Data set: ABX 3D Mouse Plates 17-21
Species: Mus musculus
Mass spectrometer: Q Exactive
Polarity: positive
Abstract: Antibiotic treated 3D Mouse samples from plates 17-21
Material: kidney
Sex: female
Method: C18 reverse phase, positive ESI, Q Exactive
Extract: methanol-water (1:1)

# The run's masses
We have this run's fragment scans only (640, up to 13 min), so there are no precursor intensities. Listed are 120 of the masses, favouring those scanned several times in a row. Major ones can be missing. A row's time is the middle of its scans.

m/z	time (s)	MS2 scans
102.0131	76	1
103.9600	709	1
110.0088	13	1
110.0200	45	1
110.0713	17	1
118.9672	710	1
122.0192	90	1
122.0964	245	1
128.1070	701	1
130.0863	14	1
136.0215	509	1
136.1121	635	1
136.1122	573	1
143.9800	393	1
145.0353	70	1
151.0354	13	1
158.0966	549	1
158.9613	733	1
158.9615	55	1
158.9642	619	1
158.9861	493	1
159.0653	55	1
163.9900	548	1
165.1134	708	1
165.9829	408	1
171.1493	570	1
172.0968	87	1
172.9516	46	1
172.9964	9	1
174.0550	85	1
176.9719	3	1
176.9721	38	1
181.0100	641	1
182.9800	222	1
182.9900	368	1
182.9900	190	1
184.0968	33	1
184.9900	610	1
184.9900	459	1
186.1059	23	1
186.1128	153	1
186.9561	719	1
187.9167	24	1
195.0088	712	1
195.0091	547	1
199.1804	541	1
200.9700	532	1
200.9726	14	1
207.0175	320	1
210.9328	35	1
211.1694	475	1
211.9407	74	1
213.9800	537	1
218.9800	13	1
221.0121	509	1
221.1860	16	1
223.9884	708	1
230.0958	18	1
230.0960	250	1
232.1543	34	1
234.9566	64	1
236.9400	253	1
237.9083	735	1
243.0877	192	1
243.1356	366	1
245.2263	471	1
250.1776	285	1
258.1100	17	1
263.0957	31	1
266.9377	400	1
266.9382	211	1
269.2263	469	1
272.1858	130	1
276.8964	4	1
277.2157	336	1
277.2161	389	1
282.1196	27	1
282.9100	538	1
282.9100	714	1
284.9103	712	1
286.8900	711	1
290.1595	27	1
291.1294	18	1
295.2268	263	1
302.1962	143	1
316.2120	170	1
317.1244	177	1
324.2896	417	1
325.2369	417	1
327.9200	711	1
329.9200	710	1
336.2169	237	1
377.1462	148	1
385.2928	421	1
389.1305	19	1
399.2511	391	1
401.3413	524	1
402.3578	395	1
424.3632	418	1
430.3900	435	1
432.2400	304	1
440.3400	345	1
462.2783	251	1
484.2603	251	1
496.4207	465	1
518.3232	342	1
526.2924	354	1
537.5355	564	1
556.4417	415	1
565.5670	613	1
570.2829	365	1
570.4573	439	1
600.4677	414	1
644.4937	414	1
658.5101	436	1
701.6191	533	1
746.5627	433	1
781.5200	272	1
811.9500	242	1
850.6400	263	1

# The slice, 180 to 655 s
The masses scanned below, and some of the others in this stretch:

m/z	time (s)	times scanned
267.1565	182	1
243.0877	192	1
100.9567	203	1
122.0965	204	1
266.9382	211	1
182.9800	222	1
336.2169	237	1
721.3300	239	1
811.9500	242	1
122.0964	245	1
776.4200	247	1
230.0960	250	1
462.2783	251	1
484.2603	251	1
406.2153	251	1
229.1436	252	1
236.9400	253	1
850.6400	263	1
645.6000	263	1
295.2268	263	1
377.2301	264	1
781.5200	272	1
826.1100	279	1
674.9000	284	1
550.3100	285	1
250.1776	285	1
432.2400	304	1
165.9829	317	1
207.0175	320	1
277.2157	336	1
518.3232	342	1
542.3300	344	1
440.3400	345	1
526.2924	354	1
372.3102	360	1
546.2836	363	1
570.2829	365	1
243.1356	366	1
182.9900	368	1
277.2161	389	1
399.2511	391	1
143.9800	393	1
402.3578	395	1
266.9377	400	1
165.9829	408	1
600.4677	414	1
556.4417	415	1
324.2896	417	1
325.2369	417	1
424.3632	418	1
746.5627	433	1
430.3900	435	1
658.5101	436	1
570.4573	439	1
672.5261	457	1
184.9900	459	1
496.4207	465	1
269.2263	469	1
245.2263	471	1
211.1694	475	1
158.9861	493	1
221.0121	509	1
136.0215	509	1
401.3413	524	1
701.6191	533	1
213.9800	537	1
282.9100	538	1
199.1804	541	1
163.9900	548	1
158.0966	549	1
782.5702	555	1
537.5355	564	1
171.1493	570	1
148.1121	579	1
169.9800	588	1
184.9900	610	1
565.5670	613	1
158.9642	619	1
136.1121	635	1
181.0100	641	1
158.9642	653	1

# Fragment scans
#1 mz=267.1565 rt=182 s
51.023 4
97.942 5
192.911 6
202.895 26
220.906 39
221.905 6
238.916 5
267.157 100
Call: Reads as inorganic or metal-containing ion. (p = 0.80)

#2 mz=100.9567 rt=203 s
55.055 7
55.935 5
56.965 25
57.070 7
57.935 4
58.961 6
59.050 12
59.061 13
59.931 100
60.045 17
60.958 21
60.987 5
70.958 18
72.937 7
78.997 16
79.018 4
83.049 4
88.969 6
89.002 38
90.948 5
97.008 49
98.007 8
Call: No formula scored well. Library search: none.

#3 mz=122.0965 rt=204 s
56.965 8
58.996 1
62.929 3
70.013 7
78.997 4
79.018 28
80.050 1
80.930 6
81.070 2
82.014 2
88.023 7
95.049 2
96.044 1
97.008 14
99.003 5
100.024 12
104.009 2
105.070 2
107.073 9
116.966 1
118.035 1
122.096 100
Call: Ion formula C8H12N+; adduct and structure open.

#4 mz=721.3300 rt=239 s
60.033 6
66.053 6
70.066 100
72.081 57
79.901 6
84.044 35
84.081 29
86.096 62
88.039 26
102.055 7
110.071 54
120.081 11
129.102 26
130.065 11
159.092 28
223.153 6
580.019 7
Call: No formula scored well. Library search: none.

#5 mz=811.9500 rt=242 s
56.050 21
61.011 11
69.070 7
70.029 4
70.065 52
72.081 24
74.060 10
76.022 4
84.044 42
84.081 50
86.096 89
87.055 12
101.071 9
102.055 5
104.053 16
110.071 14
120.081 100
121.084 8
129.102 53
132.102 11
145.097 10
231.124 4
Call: No formula scored well. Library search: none.

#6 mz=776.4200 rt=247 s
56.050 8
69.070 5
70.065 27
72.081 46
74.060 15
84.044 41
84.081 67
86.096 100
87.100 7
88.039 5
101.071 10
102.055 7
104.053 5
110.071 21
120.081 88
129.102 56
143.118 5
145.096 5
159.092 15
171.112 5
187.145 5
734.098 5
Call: No formula scored well. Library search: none.

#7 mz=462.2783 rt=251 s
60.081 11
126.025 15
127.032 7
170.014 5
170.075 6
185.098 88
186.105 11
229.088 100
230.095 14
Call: Formula candidates: C25H40N3O3S+ 0.44. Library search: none.

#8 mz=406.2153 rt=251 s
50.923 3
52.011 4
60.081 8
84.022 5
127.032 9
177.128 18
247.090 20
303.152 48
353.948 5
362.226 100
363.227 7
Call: Precursor loses CO2 to 362.226. Formula candidates: C21H32N3O3S+ 0.23. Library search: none.

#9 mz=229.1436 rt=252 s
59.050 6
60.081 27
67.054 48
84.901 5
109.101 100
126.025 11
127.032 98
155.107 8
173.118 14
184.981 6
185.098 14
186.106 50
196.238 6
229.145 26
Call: Ion formula C12H21O4+; adduct and structure open. A better scan would help confirm this.

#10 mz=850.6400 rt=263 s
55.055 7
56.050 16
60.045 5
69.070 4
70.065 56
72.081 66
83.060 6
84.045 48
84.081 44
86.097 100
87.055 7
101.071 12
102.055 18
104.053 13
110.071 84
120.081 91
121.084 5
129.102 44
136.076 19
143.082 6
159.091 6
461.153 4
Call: No formula scored well. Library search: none.

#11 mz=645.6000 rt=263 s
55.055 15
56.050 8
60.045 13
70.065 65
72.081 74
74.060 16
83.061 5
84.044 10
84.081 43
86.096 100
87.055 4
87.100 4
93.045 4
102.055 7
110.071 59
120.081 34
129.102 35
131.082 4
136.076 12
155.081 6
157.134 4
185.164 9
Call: No formula scored well. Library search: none.

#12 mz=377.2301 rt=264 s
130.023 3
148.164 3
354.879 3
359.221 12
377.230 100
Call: Best ion formula, uncertain: C20H34NaO5+.

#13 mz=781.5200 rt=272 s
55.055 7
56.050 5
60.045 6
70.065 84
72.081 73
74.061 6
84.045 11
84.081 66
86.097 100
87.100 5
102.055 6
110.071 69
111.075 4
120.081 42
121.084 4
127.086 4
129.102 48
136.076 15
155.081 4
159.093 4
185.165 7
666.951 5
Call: No formula scored well. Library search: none.

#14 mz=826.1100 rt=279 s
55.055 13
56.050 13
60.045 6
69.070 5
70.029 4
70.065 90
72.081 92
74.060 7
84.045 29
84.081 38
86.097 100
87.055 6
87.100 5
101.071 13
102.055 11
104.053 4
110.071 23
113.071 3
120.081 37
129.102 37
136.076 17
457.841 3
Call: No formula scored well. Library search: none.

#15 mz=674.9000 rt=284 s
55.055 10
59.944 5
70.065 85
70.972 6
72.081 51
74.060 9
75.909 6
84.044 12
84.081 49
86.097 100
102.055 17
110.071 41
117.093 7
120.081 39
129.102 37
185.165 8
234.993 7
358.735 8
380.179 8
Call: No formula scored well. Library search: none.

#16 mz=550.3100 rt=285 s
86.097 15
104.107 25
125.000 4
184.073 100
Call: Formula candidates: C26H45N3NaO8+ 0.08. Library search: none.

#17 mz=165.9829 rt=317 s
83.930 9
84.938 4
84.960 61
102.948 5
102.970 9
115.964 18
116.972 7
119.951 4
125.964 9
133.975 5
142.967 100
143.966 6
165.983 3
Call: Reads as inorganic or metal-containing ion. (p = 0.80)

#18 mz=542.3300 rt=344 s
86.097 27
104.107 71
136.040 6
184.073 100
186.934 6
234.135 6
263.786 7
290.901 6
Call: No formula scored well. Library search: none.

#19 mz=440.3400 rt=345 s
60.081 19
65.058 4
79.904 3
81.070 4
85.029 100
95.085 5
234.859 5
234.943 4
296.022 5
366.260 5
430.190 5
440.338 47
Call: No formula scored well. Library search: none.

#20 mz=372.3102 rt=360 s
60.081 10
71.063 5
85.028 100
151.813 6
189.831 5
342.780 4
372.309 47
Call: Best ion formula, uncertain: C21H42NO4+. (p = 0.83).
Peak formulas, by exact mass: 60.081 = C3H10N+; 85.028 = C4H5O2+; 372.309 = C21H42NO4+ precursor

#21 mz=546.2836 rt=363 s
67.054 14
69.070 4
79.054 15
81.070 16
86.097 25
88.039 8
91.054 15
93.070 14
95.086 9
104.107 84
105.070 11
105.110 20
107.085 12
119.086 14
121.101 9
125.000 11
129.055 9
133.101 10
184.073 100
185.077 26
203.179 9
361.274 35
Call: Tentatively the lipid LPS 20:4 (C26H44NO9P, [M+H]+). A better scan would help confirm this. (p = 0.64).
Peak formulas, by exact mass: 67.054 = C5H7+; 69.070 = C5H9+; 79.054 = C6H7+; 81.070 = C6H9+; 86.097 = C5H12N+; 88.039 = C3H6NO2+; 91.054 = C7H7+; 93.070 = C7H9+; 95.086 = C7H11+; 104.107 = C5H14NO+; 105.070 = C8H9+; 107.085 = C8H11+; 119.086 = C9H11+; 121.101 = C9H13+; 125.000 = C2H6O4P+; 129.055 = C6H9O3+; 133.101 = C10H13+; 184.073 = C5H15NO4P+; 203.179 = C15H23+; 361.274 = C23H37O3+

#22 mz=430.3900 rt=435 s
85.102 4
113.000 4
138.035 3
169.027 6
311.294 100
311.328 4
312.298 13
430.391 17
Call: Ion formula C25H52NO4+; adduct and structure open. A better scan would help confirm this. (p = 0.97).
Peak formulas, by exact mass: 311.294 = C20H39O2+; 430.391 = C25H52NO4+ precursor

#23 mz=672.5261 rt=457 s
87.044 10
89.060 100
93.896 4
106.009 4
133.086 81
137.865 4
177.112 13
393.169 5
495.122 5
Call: Likely formula C34H70O11 ([M+NH4]+, ion C34H74NO11+). (p = 0.90).
Peak formulas, by exact mass: 87.044 = C4H7O2+; 89.060 = C4H9O2+; 133.086 = C6H13O3+; 177.112 = C8H17O4+
Chance of each structure for C34H70O11 [M+NH4]+: CCCCCCCCCCCCCCOCCOCCOCCOCCOCCOCCOCCOCCOCCOCCO, p=0.28; CCCCCCCCCCCCC(C)OCCOCCOCCOCCOCCOCCOCCOCCOCCOCCO (in silico), p=0.05; other, p=0.67

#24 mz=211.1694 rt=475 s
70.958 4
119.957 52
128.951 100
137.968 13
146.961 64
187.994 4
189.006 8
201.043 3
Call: Reads as inorganic or metal-containing ion. (p = 0.80)

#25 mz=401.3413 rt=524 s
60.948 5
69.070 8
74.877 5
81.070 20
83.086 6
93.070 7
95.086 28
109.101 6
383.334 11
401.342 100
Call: Tentatively 7-Oxocholesterol, CC(C)CCCC(C)C1CCC2C3C(=O)C=C4CC(O)CCC4(C)C3CCC12C or a related isomer (C27H44O2, [M+H]+). (p = 0.60).
Peak formulas, by exact mass: 69.070 = C5H9+; 81.070 = C6H9+; 83.086 = C6H11+; 93.070 = C7H9+; 95.086 = C7H11+; 109.101 = C8H13+; 401.342 = C27H45O2+ precursor

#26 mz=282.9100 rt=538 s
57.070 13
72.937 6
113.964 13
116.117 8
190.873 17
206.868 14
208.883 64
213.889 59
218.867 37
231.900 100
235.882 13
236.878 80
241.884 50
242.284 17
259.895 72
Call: Reads as inorganic or metal-containing ion. (p = 0.80)

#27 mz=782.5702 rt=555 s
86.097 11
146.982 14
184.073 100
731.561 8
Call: Probably PC 36:4, C44H80NO8P, as [M+H]+. (p = 0.86).
Peak formulas, by exact mass: 86.097 = C5H12N+; 184.073 = C5H15NO4P+

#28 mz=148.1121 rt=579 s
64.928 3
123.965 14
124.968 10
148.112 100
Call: Reads as inorganic or metal-containing ion. (p = 0.80)

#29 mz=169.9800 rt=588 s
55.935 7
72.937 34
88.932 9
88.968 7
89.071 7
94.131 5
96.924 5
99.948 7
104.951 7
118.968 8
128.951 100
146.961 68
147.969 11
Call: Reads as inorganic or metal-containing ion. (p = 0.80)

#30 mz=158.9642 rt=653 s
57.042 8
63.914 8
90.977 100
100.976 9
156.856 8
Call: Reads as salt cluster ion. (p = 0.65)

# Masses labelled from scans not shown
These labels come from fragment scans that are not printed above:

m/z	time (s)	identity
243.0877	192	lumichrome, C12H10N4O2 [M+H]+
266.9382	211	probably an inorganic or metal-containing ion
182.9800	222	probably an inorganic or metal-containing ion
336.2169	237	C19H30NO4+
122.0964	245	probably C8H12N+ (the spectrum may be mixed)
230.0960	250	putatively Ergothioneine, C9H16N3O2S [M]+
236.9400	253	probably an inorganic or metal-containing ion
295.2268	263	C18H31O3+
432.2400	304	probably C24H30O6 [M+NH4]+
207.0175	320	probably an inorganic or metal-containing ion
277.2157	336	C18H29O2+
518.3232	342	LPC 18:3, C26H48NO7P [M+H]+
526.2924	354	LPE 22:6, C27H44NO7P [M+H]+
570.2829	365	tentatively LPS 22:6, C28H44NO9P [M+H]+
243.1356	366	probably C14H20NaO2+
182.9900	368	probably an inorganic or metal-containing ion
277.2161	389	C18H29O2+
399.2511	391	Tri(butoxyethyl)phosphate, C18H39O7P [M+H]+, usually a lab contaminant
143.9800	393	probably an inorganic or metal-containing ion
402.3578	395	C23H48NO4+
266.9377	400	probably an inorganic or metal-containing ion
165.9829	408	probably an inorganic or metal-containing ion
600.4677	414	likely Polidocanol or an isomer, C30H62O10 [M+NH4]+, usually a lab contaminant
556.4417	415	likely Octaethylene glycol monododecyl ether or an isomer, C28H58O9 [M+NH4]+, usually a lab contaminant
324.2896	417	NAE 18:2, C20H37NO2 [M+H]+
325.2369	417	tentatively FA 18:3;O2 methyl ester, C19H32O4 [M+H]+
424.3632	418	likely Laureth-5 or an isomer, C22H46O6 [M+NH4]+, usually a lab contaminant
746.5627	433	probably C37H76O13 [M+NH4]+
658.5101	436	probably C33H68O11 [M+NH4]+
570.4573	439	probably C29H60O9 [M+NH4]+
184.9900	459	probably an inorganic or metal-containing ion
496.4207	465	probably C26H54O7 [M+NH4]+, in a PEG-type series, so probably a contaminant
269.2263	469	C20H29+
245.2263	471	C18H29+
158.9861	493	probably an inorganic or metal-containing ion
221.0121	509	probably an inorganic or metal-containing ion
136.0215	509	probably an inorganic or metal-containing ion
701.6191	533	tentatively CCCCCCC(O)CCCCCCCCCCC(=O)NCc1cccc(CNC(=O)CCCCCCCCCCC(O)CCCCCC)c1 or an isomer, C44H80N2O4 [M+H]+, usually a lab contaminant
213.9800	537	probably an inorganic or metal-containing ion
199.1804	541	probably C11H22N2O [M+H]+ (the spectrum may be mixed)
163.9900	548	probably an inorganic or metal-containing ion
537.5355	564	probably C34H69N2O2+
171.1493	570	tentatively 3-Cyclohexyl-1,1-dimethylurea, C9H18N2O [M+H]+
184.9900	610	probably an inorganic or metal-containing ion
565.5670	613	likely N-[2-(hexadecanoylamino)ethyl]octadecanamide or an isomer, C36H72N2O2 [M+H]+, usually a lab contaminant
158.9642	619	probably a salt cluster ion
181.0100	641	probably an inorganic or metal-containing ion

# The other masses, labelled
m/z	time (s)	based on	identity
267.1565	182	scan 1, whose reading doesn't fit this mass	not assigned
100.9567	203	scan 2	not assigned
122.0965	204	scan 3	probably C8H12N+
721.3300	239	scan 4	not assigned
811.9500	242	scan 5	not assigned
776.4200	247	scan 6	not assigned
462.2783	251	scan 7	not assigned
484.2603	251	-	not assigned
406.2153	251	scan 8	not assigned
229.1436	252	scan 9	probably C12H21O4+
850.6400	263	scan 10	not assigned
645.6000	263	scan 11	not assigned
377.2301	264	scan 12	tentatively C20H34NaO5+
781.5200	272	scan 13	not assigned
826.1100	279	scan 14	not assigned
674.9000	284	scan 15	not assigned
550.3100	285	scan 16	not assigned
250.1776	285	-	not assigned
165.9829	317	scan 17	probably an inorganic or metal-containing ion
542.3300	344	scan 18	not assigned
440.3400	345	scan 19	not assigned
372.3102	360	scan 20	tentatively C21H42NO4+
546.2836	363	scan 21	tentatively LPS 20:4, C26H44NO9P [M+H]+
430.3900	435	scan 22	probably C25H52NO4+
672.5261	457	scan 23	probably C34H70O11 [M+NH4]+, in a PEG-type series, so probably a contaminant
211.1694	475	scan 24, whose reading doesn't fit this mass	not assigned
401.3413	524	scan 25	tentatively 7-Oxocholesterol or an isomer, C27H44O2 [M+H]+
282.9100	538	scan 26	probably an inorganic or metal-containing ion
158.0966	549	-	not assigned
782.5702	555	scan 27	likely PC 36:4, C44H80NO8P [M+H]+
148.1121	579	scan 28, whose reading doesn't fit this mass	not assigned
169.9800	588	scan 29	probably an inorganic or metal-containing ion
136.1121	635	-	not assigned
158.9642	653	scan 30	probably a salt cluster ion